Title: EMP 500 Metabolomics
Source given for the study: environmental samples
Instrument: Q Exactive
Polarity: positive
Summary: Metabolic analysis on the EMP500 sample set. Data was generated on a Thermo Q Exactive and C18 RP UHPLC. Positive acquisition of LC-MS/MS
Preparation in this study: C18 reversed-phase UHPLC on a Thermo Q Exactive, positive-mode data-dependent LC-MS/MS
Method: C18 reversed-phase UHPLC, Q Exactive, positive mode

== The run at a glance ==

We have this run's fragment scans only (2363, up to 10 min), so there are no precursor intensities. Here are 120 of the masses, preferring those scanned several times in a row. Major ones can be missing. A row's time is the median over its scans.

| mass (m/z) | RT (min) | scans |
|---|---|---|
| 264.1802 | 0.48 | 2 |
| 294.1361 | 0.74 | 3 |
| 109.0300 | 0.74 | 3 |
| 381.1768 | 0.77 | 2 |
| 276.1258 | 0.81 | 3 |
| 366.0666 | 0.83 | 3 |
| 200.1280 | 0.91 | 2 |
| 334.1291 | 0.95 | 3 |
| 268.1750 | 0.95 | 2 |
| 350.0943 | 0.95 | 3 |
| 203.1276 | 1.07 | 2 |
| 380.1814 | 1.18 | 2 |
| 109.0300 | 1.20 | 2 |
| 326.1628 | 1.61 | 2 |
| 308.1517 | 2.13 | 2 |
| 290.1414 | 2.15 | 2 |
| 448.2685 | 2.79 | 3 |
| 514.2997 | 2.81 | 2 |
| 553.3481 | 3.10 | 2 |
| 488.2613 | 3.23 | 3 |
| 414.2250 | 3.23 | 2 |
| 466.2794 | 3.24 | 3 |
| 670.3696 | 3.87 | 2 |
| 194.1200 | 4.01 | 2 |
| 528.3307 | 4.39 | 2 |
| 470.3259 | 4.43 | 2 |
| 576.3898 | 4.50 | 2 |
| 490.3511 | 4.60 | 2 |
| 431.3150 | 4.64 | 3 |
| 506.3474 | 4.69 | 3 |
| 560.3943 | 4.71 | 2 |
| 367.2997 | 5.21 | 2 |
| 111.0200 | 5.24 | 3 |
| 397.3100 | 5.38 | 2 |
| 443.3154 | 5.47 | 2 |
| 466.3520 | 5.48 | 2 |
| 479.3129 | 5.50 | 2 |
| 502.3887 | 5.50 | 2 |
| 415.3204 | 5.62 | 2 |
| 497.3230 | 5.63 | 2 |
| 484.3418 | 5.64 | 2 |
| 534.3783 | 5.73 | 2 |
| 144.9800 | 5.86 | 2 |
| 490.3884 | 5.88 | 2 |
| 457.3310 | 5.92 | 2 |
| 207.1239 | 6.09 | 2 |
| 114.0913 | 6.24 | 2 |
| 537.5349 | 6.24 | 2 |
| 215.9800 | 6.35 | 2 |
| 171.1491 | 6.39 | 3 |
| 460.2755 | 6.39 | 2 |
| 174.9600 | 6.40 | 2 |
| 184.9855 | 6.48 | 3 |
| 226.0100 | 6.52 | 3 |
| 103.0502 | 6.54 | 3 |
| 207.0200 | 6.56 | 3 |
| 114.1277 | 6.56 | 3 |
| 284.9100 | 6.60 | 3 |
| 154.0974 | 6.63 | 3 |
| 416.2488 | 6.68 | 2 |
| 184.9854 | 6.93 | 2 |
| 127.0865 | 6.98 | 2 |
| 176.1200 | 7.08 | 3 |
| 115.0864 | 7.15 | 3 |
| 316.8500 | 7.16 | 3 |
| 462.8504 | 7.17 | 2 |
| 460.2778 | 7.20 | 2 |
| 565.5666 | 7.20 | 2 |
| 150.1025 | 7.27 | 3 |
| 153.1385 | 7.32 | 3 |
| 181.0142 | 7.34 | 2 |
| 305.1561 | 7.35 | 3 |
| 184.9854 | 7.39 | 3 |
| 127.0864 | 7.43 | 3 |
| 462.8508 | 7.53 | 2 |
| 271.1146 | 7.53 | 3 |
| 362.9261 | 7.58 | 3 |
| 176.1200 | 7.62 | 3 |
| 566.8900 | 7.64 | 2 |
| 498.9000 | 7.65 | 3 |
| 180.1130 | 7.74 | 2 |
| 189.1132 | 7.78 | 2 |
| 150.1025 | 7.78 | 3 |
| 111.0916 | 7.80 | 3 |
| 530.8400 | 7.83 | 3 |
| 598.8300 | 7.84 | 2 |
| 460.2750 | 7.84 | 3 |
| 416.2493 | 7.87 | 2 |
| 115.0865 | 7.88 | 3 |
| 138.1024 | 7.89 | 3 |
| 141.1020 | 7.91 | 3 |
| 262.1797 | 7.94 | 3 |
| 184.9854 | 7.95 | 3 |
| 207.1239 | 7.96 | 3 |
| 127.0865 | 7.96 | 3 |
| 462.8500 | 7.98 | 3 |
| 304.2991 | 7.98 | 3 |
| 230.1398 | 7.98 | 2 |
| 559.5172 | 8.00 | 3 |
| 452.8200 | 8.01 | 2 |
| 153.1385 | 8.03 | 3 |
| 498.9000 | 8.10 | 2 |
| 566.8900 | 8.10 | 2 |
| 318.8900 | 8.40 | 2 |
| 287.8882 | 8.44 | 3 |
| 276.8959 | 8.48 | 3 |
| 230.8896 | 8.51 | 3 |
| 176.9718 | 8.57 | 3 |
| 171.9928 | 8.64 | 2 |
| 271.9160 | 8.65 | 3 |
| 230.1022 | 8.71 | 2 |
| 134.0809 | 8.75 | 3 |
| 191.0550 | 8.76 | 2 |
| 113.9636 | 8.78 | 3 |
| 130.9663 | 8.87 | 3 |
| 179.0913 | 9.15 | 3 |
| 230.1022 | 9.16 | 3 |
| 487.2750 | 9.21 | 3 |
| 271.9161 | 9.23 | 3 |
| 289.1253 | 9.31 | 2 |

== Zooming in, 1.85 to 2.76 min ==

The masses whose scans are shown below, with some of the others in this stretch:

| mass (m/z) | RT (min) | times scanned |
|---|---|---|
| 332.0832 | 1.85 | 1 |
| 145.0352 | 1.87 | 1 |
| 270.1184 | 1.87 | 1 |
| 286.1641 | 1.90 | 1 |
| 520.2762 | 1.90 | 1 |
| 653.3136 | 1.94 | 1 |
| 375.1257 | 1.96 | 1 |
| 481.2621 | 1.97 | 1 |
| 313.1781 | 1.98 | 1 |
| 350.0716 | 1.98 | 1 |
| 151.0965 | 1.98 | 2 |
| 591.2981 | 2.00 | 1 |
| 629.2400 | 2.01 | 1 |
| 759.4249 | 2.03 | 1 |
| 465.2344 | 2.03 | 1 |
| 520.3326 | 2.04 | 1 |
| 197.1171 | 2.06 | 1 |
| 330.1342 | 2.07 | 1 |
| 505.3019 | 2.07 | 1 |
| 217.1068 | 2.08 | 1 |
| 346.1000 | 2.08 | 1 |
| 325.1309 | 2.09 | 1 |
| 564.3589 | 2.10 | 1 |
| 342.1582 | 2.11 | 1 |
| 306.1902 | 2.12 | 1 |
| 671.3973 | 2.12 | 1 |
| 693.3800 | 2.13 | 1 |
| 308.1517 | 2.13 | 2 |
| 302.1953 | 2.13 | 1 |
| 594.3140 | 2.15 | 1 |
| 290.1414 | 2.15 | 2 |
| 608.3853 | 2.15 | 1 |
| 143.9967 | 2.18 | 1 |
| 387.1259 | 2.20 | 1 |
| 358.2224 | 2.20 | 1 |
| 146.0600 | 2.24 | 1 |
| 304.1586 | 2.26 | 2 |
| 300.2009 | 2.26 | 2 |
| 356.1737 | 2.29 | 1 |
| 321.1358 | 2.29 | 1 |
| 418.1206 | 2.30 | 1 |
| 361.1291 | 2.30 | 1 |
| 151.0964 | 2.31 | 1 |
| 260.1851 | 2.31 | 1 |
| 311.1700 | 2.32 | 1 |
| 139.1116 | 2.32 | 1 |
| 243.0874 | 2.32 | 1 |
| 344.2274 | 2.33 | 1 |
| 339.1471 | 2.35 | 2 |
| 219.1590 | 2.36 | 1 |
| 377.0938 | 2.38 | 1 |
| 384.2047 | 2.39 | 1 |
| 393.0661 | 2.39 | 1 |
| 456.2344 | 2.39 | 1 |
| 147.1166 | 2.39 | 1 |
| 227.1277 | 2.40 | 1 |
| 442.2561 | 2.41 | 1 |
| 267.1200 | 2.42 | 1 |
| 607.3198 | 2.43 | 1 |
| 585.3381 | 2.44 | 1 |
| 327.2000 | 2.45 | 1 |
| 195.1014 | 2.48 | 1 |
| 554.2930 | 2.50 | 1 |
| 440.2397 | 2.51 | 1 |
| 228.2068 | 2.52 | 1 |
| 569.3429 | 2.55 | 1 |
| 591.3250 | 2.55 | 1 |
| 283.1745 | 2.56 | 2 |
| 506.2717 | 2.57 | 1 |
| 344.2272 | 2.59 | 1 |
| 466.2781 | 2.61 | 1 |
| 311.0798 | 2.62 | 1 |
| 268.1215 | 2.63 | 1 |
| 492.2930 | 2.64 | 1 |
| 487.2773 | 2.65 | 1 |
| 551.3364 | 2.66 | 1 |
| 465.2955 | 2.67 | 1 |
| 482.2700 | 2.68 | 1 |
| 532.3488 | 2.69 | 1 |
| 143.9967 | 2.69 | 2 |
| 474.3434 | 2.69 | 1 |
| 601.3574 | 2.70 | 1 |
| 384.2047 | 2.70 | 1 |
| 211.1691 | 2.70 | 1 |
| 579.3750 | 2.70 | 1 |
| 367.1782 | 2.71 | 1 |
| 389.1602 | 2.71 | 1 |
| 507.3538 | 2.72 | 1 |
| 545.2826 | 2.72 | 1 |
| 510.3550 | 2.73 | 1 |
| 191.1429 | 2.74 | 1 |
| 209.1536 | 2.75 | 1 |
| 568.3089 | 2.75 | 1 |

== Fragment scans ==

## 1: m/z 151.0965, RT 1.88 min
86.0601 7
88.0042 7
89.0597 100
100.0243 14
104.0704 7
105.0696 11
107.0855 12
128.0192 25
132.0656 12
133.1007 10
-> C6H15O4+; most likely C6H14O4 as [M+H]+. No structure assigned. (p = 0.93).
Peak formulas, by exact mass:
- 89.0597 = C4H9O2+ (loss of C2H6O2)
Possible structures for C6H14O4 [M+H]+ (probability):
- Triethylene glycol, OCCOCCOCCO, p=54%
- other, p=46%

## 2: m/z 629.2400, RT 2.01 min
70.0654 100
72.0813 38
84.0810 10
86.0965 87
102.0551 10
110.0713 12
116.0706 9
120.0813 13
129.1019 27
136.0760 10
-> Small ions: 136.0760 C8H10NO+, 120.0813 C8H10N+, 116.0706 C5H10NO2+, 110.0713 C5H8N3+, 102.0551 C4H8NO2+, 86.0965 C5H12N+, 84.0810 C5H10N+, 72.0813 C4H10N+, 70.0654 C4H8N+. Often a marker: 86.0965 (leucine or isoleucine immonium), 70.0654 (proline immonium); isomers are possible.

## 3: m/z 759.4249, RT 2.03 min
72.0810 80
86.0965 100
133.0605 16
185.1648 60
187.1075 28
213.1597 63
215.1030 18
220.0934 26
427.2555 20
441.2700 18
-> Small ions: 86.0965 C5H12N+, 72.0810 C4H10N+. Often a marker: 86.0965 (leucine or isoleucine immonium); isomers are possible.

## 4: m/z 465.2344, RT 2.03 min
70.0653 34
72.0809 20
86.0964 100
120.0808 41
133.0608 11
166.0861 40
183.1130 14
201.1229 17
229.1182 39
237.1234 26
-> C22H33N4O7+; most likely C22H32N4O7 as [M+H]+. No structure assigned. (p = 0.97).
Peak formulas, by exact mass:
- 237.1234 = C12H17N2O3+
- 229.1182 = C10H17N2O4+
- 201.1229 = C9H17N2O3+
- 183.1130 = C9H15N2O2+
- 166.0861 = C9H12NO2+
- 133.0608 = C4H9N2O3+
- 120.0808 = C8H10N+
- 86.0964 = C5H12N+
- 72.0809 = C4H10N+
- 70.0653 = C4H8N+
Possible structures for C22H32N4O7 [M+H]+ (probability):
- CC(C)CC(N)C(=O)NC(CC(=O)O)C(=O)NC(C)C(=O)NC(Cc1ccccc1)C(=O)O (in silico), p=15%
- other, p=85%

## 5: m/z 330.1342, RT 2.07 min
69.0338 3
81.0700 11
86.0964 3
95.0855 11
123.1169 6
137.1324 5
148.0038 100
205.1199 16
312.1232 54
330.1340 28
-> C13H25NNaO5S+; most likely C13H25NO5S as [M+Na]+. No structure assigned. (p = 0.97).
Peak formulas, by exact mass:
- 330.1340 = C13H25NNaO5S+ precursor
- 312.1232 = C13H23NNaO4S+ (loss of H2O)
- 205.1199 = C11H18NaO2+
- 137.1324 = C10H17+
- 123.1169 = C9H15+
- 95.0855 = C7H11+
- 81.0700 = C6H9+

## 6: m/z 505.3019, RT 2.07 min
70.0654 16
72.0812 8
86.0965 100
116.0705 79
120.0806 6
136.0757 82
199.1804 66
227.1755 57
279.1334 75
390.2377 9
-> C26H41N4O6+; most likely C26H40N4O6 as [M+H]+. No structure assigned. (p = 1.00).
Peak formulas, by exact mass:
- 390.2377 = C21H32N3O4+
- 279.1334 = C14H19N2O4+
- 227.1755 = C12H23N2O2+
- 199.1804 = C11H23N2O+
- 136.0757 = C8H10NO+
- 120.0806 = C8H10N+
- 116.0705 = C5H10NO2+
- 86.0965 = C5H12N+
- 72.0812 = C4H10N+
- 70.0654 = C4H8N+

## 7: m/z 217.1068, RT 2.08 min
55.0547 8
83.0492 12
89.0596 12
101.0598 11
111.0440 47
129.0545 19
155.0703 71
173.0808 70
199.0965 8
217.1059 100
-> Tentatively Lactone G (AA-DEG), O=C1CCCCC(=O)OCCOCCO1 (C10H16O5, [M+H]+). (p = 0.63).
Peak formulas, by exact mass:
- 217.1059 = C10H17O5+ precursor
- 199.0965 = C10H15O4+ (loss of H2O)
- 173.0808 = C8H13O4+ (loss of C2H4O)
- 155.0703 = C8H11O3+ (loss of C2H6O2)
- 129.0545 = C6H9O3+ (loss of C4H8O2)
- 111.0440 = C6H7O2+
- 101.0598 = C5H9O2+
- 89.0596 = C4H9O2+
- 83.0492 = C5H7O+
- 55.0547 = C4H7+
Possible structures for C10H16O5 [M+H]+ (probability):
- Lactone G (AA-DEG), O=C1CCCCC(=O)OCCOCCO1, p=63%
- other, p=37%

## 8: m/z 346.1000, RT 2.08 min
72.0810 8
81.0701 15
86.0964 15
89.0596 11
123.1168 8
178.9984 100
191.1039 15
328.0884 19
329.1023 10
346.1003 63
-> Small ions: 123.1168 C9H15+, 89.0596 C4H9O2+, 86.0964 C5H12N+, 81.0701 C6H9+, 72.0810 C4H10N+. Often a marker: 86.0964 (leucine or isoleucine immonium); isomers are possible.

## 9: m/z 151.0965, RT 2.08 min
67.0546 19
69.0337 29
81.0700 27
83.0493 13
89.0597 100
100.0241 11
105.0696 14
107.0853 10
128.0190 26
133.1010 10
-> C6H15O4+; most likely C6H14O4 as [M+H]+. No structure assigned. (p = 0.89).
Peak formulas, by exact mass:
- 89.0597 = C4H9O2+ (loss of C2H6O2)
- 83.0493 = C5H7O+
- 69.0337 = C4H5O+
- 67.0546 = C5H7+
Possible structures for C6H14O4 [M+H]+ (probability):
- Triethylene glycol, OCCOCCOCCO, p=32%
- 4-(1-hydroxyethoxy)butane-1,3-diol, CC(O)OCC(O)CCO, p=7%
- other, p=61%

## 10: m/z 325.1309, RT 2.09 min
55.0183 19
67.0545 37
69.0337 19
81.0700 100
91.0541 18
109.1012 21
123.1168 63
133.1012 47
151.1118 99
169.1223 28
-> Formula candidates: C13H25O7S+, score 0.82; C15H22N2O4P+, score 0.13. Top candidate: [M+H]+ of C13H24O7S. Assuming C13H25O7S+: assigned product ions: 169.1223 C10H17O2+, 151.1118 C10H15O+, 133.1012 C10H13+, 123.1168 C9H15+, 109.1012 C8H13+, 91.0541 C7H7+, 81.0700 C6H9+, 69.0337 C4H5O+, 67.0545 C5H7+, 55.0183 C3H3O+.

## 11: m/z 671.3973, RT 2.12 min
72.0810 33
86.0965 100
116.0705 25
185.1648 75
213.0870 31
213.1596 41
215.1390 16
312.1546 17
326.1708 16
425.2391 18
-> Best ion formula, uncertain: C31H55N6O10+. (p = 0.68).
Peak formulas, by exact mass:
- 326.1708 = C15H24N3O5+
- 312.1546 = C14H22N3O5+
- 215.1390 = C10H19N2O3+
- 213.1596 = C11H21N2O2+
- 213.0870 = C9H13N2O4+
- 185.1648 = C10H21N2O+
- 116.0705 = C5H10NO2+
- 86.0965 = C5H12N+
- 72.0810 = C4H10N+
Possible structures for C31H54N6O10 [M+H]+ (probability):
- CC(C)CC(N)C(=O)NC(C(=O)NC(CCC(=O)O)C(=O)NC(C(=O)NC(CC(C)C)C(=O)N1CCCC1C(=O)O)C(C)C)C(C)O (in silico), p=13%
- other, p=87%

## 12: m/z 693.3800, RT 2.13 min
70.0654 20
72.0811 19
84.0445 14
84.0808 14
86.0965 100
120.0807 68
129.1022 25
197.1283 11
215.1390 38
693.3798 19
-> Small ions: 129.1022 C6H13N2O+, 120.0807 C8H10N+, 86.0965 C5H12N+, 84.0808 C5H10N+, 84.0445 C4H6NO+, 72.0811 C4H10N+, 70.0654 C4H8N+. Often a marker: 120.0807 (phenylalanine immonium), 86.0965 (leucine or isoleucine immonium), 70.0654 (proline immonium); isomers are possible. Formula candidates: C32H57N2O14+, score 0.15.

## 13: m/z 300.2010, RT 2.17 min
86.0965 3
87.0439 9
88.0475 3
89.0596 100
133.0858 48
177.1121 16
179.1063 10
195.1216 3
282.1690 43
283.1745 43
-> C12H26O7, seen as [M+NH4]+; assigned to Hexaethylene glycol, OCCOCCOCCOCCOCCOCCO. (p = 0.92).
Peak formulas, by exact mass:
- 283.1745 = C12H27O7+ (loss of NH3)
- 133.0858 = C6H13O3+ (*CCOCCOCCO)
- 89.0596 = C4H9O2+ (*CCOCCO)
- 87.0439 = C4H7O2+
Possible structures for C12H26O7 [M+NH4]+ (probability):
- Hexaethylene glycol, OCCOCCOCCOCCOCCOCCO, p=92%
- other, p=8%

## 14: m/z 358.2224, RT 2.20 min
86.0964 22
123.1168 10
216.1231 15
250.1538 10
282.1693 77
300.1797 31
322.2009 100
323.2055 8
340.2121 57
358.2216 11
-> C18H32NO6+; most likely C18H31NO6 as [M+H]+. No structure assigned. (p = 0.83).
Peak formulas, by exact mass:
- 358.2216 = C18H32NO6+ precursor
- 340.2121 = C18H30NO5+ (loss of H2O)
- 322.2009 = C18H28NO4+ (loss of 2 H2O)
- 300.1797 = C15H26NO5+ (loss of C3H6O)
- 282.1693 = C15H24NO4+ (loss of C3H8O2)
- 216.1231 = C10H18NO4+
- 123.1168 = C9H15+
- 86.0964 = C5H12N+

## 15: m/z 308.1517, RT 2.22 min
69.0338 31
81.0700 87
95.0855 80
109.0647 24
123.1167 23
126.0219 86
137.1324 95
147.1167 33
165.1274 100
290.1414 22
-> Comes out with scan 5, and the two masses fit one molecule, C13H25NO5S, as [M+Na]+ there and [M+H]+ here. Tentatively the lipid FA 11:1;O amide of taurine (C13H25NO5S, [M+H]+). (p = 0.54).
Peak formulas, by exact mass:
- 290.1414 = C13H24NO4S+ (loss of H2O)
- 165.1274 = C11H17O+
- 147.1167 = C11H15+
- 137.1324 = C10H17+
- 126.0219 = C2H8NO3S+
- 123.1167 = C9H15+
- 109.0647 = C7H9O+
- 95.0855 = C7H11+
- 81.0700 = C6H9+
- 69.0338 = C4H5O+

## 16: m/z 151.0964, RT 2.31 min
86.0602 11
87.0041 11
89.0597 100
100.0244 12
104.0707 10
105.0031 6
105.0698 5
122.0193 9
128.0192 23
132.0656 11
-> C6H15O4+; most likely C6H14O4 as [M+H]+. No structure assigned. (p = 0.95).
Peak formulas, by exact mass:
- 89.0597 = C4H9O2+ (loss of C2H6O2)
Possible structures for C6H14O4 [M+H]+ (probability):
- Triethylene glycol, OCCOCCOCCO, p=55%
- other, p=45%

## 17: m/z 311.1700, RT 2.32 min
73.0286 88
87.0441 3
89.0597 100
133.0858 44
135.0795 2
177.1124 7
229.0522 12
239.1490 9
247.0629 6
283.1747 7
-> C13H27O8+; most likely C13H26O8 as [M+H]+. No structure assigned. (p = 0.98). Likely class: Carboxylic acids and derivatives.
Peak formulas, by exact mass:
- 283.1747 = C12H27O7+ (loss of CO)
- 239.1490 = C10H23O6+ (loss of C3H4O2)
- 177.1124 = C8H17O4+
- 133.0858 = C6H13O3+
- 89.0597 = C4H9O2+
- 73.0286 = C3H5O2+
Possible structures for C13H26O8 [M+H]+ (probability):
- O=COCCOCCOCCOCCOCCOCCO, p=58%
- O=C(O)CCOCCOCCOCCOCCOCCO, p=3%
- other, p=39%

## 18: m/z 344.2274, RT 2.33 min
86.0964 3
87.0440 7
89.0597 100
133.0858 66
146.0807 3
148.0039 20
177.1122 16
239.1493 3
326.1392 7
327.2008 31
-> C14H30O8, seen as [M+NH4]+; assigned to heptaethylene glycol, OCCOCCOCCOCCOCCOCCOCCO. (p = 0.94).
Peak formulas, by exact mass:
- 327.2008 = C14H31O8+ (loss of NH3)
- 177.1122 = C8H17O4+ (*CCOCCOCCOCCO)
- 133.0858 = C6H13O3+ (*CCOCCOCCO)
- 89.0597 = C4H9O2+ (*CCOCCO)
- 87.0440 = C4H7O2+
Possible structures for C14H30O8 [M+NH4]+ (probability):
- heptaethylene glycol, OCCOCCOCCOCCOCCOCCOCCO, p=94%
- other, p=6%

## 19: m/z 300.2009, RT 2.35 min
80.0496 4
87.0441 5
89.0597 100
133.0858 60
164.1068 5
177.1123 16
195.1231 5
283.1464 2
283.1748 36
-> C12H26O7, seen as [M+NH4]+; assigned to Hexaethylene glycol, OCCOCCOCCOCCOCCOCCO. (p = 0.94).
Peak formulas, by exact mass:
- 283.1748 = C12H27O7+ (loss of NH3)
- 195.1231 = C8H19O5+ (*OCCOCCOCCOCCO)
- 164.1068 = C10H14NO+
- 133.0858 = C6H13O3+ (*CCOCCOCCO)
- 89.0597 = C4H9O2+ (*CCOCCO)
- 87.0441 = C4H7O2+
Possible structures for C12H26O7 [M+NH4]+ (probability):
- Hexaethylene glycol, OCCOCCOCCOCCOCCOCCO, p=94%
- other, p=6%

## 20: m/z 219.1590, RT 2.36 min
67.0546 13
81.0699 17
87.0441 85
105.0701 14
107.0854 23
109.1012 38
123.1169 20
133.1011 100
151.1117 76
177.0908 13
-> C11H23O4+; most likely C11H22O4 as [M+H]+. No structure assigned. (p = 0.99).
Peak formulas, by exact mass:
- 151.1117 = C10H15O+
- 133.1011 = C10H13+
- 123.1169 = C9H15+
- 109.1012 = C8H13+
- 107.0854 = C8H11+
- 105.0701 = C8H9+
- 87.0441 = C4H7O2+
- 81.0699 = C6H9+
- 67.0546 = C5H7+

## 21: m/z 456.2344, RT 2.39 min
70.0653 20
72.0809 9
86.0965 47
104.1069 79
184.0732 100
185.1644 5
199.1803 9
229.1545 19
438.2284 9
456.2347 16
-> Tentatively the lipid LPC 11:1;O2 (C19H38NO9P, [M+H]+). (p = 0.72).
Peak formulas, by exact mass:
- 456.2347 = C19H39NO9P+ precursor
- 184.0732 = C5H15NO4P+
- 104.1069 = C5H14NO+
- 86.0965 = C5H12N+
- 72.0809 = C4H10N+
- 70.0653 = C4H8N+

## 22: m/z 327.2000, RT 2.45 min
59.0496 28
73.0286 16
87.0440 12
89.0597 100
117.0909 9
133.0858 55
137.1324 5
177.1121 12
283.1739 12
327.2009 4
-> C14H30O8, seen as [M+H]+; assigned to heptaethylene glycol, OCCOCCOCCOCCOCCOCCOCCO. (p = 0.92).
Peak formulas, by exact mass:
- 327.2009 = C14H31O8+ precursor
- 283.1739 = C12H27O7+ (loss of C2H4O)
- 177.1121 = C8H17O4+ (*CCOCCOCCOCCO)
- 137.1324 = C10H17+
- 133.0858 = C6H13O3+ (*CCOCCOCCO)
- 117.0909 = C6H13O2+
- 89.0597 = C4H9O2+ (*CCOCCO)
- 87.0440 = C4H7O2+
- 73.0286 = C3H5O2+
- 59.0496 = C3H7O+
Possible structures for C14H30O8 [M+H]+ (probability):
- heptaethylene glycol, OCCOCCOCCOCCOCCOCCOCCO, p=92%
- other, p=8%

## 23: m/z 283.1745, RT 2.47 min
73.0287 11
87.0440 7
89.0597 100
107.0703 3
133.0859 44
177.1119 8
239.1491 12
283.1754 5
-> [M+H]+, C12H26O7, OCCOCCOCCOCCOCCOCCO, Hexaethylene glycol [level 2].
Peak formulas, by exact mass:
- 283.1754 = C12H27O7+ precursor
- 239.1491 = C10H23O6+ (loss of C2H4O)
- 177.1119 = C8H17O4+ (*CCOCCOCCOCCO)
- 133.0859 = C6H13O3+ (*CCOCCOCCO)
- 89.0597 = C4H9O2+ (*CCOCCO)
- 87.0440 = C4H7O2+

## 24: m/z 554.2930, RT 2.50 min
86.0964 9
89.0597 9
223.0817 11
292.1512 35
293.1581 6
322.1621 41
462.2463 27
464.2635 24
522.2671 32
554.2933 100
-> C26H45NNaO10+; most likely C26H45NO10 as [M+Na]+. No structure assigned. (p = 0.96).
Peak formulas, by exact mass:
- 554.2933 = C26H45NNaO10+ precursor
- 522.2671 = C25H41NNaO9+ (loss of CH4O)
- 322.1621 = C15H25NNaO5+
- 293.1581 = C13H25O7+
- 292.1512 = C14H23NNaO4+
- 223.0817 = C8H15O7+
- 89.0597 = C4H9O2+
- 86.0964 = C5H12N+

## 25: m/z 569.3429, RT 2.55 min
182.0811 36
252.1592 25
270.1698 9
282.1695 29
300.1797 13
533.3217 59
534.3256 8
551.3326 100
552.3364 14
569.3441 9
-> C29H49N2O9+; most likely C29H48N2O9 as [M+H]+. No structure assigned. (p = 0.89).
Peak formulas, by exact mass:
- 569.3441 = C29H49N2O9+ precursor
- 551.3326 = C29H47N2O8+ (loss of H2O)
- 533.3217 = C29H45N2O7+ (loss of 2 H2O)
- 300.1797 = C15H26NO5+
- 282.1695 = C15H24NO4+
- 270.1698 = C14H24NO4+
- 252.1592 = C14H22NO3+
- 182.0811 = C9H12NO3+

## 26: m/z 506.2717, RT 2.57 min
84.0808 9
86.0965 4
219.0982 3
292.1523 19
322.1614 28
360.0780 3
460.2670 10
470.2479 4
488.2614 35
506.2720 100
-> C25H41NNaO8+; most likely C25H41NO8 as [M+Na]+. No structure assigned. (p = 0.95).
Peak formulas, by exact mass:
- 506.2720 = C25H41NNaO8+ precursor
- 488.2614 = C25H39NNaO7+ (loss of H2O)
- 460.2670 = C24H39NNaO6+ (loss of CH2O2)
- 322.1614 = C15H25NNaO5+
- 292.1523 = C14H23NNaO4+
- 219.0982 = C11H16NaO3+
- 86.0965 = C5H12N+
- 84.0808 = C5H10N+

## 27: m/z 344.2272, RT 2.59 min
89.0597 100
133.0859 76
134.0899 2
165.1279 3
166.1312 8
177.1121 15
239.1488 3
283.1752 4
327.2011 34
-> C14H30O8, seen as [M+NH4]+; assigned to heptaethylene glycol, OCCOCCOCCOCCOCCOCCOCCO. (p = 0.96).
Peak formulas, by exact mass:
- 327.2011 = C14H31O8+ (loss of NH3)
- 177.1121 = C8H17O4+ (*CCOCCOCCOCCO)
- 133.0859 = C6H13O3+ (*CCOCCOCCO)
- 89.0597 = C4H9O2+ (*CCOCCO)
Possible structures for C14H30O8 [M+NH4]+ (probability):
- heptaethylene glycol, OCCOCCOCCOCCOCCOCCOCCO, p=96%
- other, p=4%

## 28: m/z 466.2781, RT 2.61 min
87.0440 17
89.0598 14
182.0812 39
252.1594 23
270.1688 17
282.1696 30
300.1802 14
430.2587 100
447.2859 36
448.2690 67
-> C25H40NO7+; most likely C25H39NO7 as [M+H]+. No structure assigned. (p = 0.93).
Peak formulas, by exact mass:
- 448.2690 = C25H38NO6+ (loss of H2O)
- 430.2587 = C25H36NO5+ (loss of 2 H2O)
- 300.1802 = C15H26NO5+
- 282.1696 = C15H24NO4+
- 270.1688 = C14H24NO4+
- 252.1594 = C14H22NO3+
- 182.0812 = C9H12NO3+
- 87.0440 = C4H7O2+

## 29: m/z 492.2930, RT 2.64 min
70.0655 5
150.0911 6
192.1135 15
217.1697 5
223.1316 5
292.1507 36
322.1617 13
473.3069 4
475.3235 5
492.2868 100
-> Small ions: 70.0655 C4H8N+.

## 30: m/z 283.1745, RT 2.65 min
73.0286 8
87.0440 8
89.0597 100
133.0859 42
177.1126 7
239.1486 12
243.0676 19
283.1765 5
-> Hexaethylene glycol, C12H26O7, [M+H]+, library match (level 2). SMILES OCCOCCOCCOCCOCCOCCO Isomers are not excluded.
Peak formulas, by exact mass:
- 283.1765 = C12H27O7+ precursor
- 239.1486 = C10H23O6+ (loss of C2H4O)
- 177.1126 = C8H17O4+ (*CCOCCOCCOCCO)
- 133.0859 = C6H13O3+ (*CCOCCOCCO)
- 89.0597 = C4H9O2+ (*CCOCCO)
- 87.0440 = C4H7O2+

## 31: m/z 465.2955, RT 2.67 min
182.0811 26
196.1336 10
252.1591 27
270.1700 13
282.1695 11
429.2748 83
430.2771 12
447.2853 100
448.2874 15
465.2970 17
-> The ion is C25H41N2O6+. (p = 0.99).
Peak formulas, by exact mass:
- 465.2970 = C25H41N2O6+ precursor
- 447.2853 = C25H39N2O5+ (loss of H2O)
- 429.2748 = C25H37N2O4+ (loss of 2 H2O)
- 282.1695 = C15H24NO4+
- 270.1700 = C14H24NO4+
- 252.1591 = C14H22NO3+
- 196.1336 = C11H18NO2+
- 182.0811 = C9H12NO3+

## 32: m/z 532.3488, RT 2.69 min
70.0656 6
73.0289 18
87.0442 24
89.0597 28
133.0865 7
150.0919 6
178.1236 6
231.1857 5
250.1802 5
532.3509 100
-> Best ion formula, uncertain: C28H46N5O5+. Another ion of the same compound would help confirm this. (p = 0.64).
Peak formulas, by exact mass:
- 532.3509 = C28H46N5O5+ precursor
- 250.1802 = C15H24NO2+
- 231.1857 = C15H23N2+
- 178.1236 = C11H16NO+
- 150.0919 = C9H12NO+
- 87.0442 = C4H7O2+
- 73.0289 = C3H5O2+
- 70.0656 = C4H8N+

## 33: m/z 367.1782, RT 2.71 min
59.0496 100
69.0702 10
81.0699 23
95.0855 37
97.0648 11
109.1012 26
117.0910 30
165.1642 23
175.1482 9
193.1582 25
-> Formula candidates: C16H31O7S+, score 0.82. Top candidate: [M+H]+ of C16H30O7S. Assuming C16H31O7S+: assigned ions: 193.1582 C13H21O+, 175.1482 C13H19+, 165.1642 C12H21+, 117.0910 C6H13O2+, 109.1012 C8H13+, 97.0648 C6H9O+, 95.0855 C7H11+, 81.0699 C6H9+, 69.0702 C5H9+, 59.0496 C3H7O+.

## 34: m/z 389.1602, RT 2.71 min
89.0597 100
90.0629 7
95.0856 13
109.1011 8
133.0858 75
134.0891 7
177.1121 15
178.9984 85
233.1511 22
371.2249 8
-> Tentatively Medioresil, COc1cc(C2OCC3C(c4cc(OC)c(O)c(OC)c4)OCC23)ccc1O or a related isomer (C21H24O7, [M+H]+). This scan alone may not settle the call. (p = 0.63).
Peak formulas, by exact mass:
- 177.1121 = C8H17O4+
- 133.0858 = C6H13O3+
- 109.1011 = C8H13+
- 95.0856 = C7H11+
- 89.0597 = C4H9O2+
Possible structures for C21H24O7 [M+H]+ (probability):
- Medioresil, COc1cc(C2OCC3C(c4cc(OC)c(O)c(OC)c4)OCC23)ccc1O, p=25%
- other, p=75%

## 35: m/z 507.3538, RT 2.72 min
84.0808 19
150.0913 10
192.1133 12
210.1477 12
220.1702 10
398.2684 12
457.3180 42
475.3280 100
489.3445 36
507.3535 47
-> C27H47N4O5+; most likely C27H46N4O5 as [M+H]+. No structure assigned. (p = 0.84).
Peak formulas, by exact mass:
- 507.3535 = C27H47N4O5+ precursor
- 489.3445 = C27H45N4O4+ (loss of H2O)
- 475.3280 = C26H43N4O4+ (loss of CH4O)
- 457.3180 = C26H41N4O3+
- 398.2684 = C25H36NO3+
- 220.1702 = C14H22NO+
- 210.1477 = C10H18N4O+•
- 192.1133 = C10H14N3O+
- 150.0913 = C9H12NO+
- 84.0808 = C5H10N+

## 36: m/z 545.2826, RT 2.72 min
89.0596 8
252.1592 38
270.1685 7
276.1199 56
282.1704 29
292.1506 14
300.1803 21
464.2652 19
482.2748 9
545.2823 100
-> Best ion formula, uncertain: C27H42N2NaO8+. Another ion of the same compound would help confirm this. (p = 0.76).
Peak formulas, by exact mass:
- 545.2823 = C27H42N2NaO8+ precursor
- 464.2652 = C25H38NO7+ (loss of C2H4NNaO)
- 300.1803 = C15H26NO5+
- 292.1506 = C14H23NNaO4+
- 282.1704 = C15H24NO4+
- 276.1199 = C13H19NNaO4+
- 270.1685 = C12H25NNaO4+
- 252.1592 = C14H22NO3+

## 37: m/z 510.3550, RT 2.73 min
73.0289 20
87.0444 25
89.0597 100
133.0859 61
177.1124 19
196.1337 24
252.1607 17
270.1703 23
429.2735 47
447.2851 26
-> Small ions: 133.0859 C6H13O3+, 89.0597 C4H9O2+, 87.0444 C4H7O2+, 73.0289 C3H5O2+. Often a marker: 133.0859 (polyethylene glycol unit), 89.0597 (polyethylene glycol unit); isomers are possible.

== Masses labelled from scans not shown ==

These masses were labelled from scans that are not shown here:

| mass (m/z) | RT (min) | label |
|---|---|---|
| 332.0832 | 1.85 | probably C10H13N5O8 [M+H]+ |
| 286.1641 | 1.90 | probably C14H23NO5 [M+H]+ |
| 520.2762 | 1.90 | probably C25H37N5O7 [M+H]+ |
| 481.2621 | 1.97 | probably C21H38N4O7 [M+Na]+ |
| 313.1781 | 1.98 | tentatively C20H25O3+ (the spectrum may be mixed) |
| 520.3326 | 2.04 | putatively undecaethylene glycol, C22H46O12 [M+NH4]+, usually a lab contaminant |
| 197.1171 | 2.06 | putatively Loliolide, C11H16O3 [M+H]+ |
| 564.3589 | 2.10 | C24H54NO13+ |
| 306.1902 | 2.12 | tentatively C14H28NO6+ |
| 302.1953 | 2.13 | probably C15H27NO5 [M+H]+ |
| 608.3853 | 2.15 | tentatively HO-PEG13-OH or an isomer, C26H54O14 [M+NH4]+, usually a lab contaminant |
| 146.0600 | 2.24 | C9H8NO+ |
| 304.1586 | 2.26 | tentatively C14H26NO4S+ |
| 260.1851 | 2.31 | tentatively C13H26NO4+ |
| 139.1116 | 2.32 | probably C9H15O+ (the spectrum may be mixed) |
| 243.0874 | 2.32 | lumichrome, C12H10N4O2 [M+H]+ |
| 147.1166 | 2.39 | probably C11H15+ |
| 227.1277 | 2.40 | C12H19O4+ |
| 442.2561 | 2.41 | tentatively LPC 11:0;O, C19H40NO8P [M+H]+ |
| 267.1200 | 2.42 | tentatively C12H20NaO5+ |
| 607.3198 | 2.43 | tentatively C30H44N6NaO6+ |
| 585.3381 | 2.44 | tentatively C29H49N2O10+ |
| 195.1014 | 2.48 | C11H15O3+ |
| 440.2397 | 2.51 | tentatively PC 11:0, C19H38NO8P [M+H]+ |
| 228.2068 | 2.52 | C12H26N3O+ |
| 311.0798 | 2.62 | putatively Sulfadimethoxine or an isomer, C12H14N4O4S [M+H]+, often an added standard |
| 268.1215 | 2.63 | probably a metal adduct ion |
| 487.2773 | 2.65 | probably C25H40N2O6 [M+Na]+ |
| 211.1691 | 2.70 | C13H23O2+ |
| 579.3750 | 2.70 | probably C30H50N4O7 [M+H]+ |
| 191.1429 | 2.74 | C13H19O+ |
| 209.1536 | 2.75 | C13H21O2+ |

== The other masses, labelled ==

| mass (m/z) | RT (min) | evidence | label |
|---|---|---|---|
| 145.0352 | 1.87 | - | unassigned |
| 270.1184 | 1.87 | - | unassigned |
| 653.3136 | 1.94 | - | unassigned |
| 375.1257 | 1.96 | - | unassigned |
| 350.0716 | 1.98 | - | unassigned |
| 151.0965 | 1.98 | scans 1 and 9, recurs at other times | probably C6H14O4 [M+H]+ (perhaps background, or a peak's tail) |
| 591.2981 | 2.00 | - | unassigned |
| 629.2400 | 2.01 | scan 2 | unassigned |
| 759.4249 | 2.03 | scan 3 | unassigned |
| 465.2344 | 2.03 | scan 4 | probably C22H32N4O7 [M+H]+ |
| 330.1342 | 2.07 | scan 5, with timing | probably [M+Na]+ of the molecule that gives 308.1517 (tentatively FA 11:1;O amide of taurine) |
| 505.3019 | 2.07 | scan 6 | probably C26H40N4O6 [M+H]+ |
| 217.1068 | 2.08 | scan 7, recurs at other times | tentatively Lactone G (AA-DEG), C10H16O5 [M+H]+, usually a lab contaminant (perhaps background, or a peak's tail) |
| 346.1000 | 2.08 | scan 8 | unassigned |
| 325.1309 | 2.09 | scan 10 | unassigned |
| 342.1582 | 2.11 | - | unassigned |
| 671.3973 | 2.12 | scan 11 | tentatively C31H55N6O10+ |
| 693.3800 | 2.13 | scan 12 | unassigned |
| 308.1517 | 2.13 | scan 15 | tentatively FA 11:1;O amide of taurine, C13H25NO5S [M+H]+ |
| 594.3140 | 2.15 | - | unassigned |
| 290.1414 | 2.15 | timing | probably [M+H-H2O]+ of the molecule that gives 308.1517 (tentatively FA 11:1;O amide of taurine) |
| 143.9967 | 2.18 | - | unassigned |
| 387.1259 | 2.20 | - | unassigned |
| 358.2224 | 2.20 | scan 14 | probably C18H31NO6 [M+H]+ |
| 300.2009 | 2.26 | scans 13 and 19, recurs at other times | Hexaethylene glycol, C12H26O7 [M+NH4]+, usually a lab contaminant (perhaps background, or a peak's tail) |
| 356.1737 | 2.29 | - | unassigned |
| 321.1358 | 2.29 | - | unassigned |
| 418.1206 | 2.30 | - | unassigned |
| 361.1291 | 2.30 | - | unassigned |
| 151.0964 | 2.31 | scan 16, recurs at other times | probably C6H14O4 [M+H]+ (perhaps background, or a peak's tail) |
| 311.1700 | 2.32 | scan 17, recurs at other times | probably C13H26O8 [M+H]+ (perhaps background, or a peak's tail) |
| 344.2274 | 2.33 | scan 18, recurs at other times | heptaethylene glycol, C14H30O8 [M+NH4]+, usually a lab contaminant (perhaps background, or a peak's tail) |
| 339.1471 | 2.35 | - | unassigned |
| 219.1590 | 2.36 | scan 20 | probably C11H22O4 [M+H]+ |
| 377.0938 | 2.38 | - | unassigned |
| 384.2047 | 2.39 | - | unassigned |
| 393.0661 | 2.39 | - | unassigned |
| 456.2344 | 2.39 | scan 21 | tentatively LPC 11:1;O2, C19H38NO9P [M+H]+ |
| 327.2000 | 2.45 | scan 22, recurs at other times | heptaethylene glycol, C14H30O8 [M+H]+, usually a lab contaminant (perhaps background, or a peak's tail) |
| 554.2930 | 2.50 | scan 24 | probably C26H45NO10 [M+Na]+ |
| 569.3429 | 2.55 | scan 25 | probably C29H48N2O9 [M+H]+ |
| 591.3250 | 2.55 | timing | probably [M+Na]+ of the molecule that gives 569.3429 (C29H48N2O9) |
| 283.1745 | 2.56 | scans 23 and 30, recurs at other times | putatively Hexaethylene glycol, C12H26O7 [M+H]+, usually a lab contaminant (perhaps background, or a peak's tail) |
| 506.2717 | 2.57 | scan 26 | probably C25H41NO8 [M+Na]+ |
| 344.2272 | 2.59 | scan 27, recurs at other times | heptaethylene glycol, C14H30O8 [M+NH4]+, usually a lab contaminant (perhaps background, or a peak's tail) |
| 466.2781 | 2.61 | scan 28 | probably C25H39NO7 [M+H]+ |
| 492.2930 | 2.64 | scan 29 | unassigned |
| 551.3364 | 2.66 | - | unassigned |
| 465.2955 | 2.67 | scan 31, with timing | probably [M+H]+ of the molecule that gives 487.2773 (C25H40N2O6) |
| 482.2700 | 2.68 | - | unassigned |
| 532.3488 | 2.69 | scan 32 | tentatively C28H46N5O5+ |
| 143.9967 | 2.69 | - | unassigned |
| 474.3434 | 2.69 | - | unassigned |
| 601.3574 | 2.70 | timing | probably [M+Na]+ of the molecule that gives 579.3750 (C30H50N4O7) |
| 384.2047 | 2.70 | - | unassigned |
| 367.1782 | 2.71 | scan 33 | unassigned |
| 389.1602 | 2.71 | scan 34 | tentatively Medioresil or an isomer, C21H24O7 [M+H]+ |
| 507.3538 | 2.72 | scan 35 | probably C27H46N4O5 [M+H]+ |
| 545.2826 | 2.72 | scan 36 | tentatively C27H42N2NaO8+ |
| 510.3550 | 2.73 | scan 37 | unassigned |
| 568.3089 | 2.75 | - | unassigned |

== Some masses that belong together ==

- At 2.13 min, 3 masses probably come from one molecule, tentatively FA 11:1;O amide of taurine (C13H25NO5S): 308.1517 [M+H]+, 330.1342 [M+Na]+ and 290.1414 [M+H-H2O]+.
- At 2.55 min, 2 masses probably come from one molecule, C29H48N2O9: 569.3429 [M+H]+ and 591.3250 [M+Na]+.
- At 2.65 min, 2 masses probably come from one molecule, C25H40N2O6: 487.2773 [M+Na]+ and 465.2955 [M+H]+.
- At 2.70 min, 2 masses probably come from one molecule, C30H50N4O7: 579.3750 [M+H]+ and 601.3574 [M+Na]+.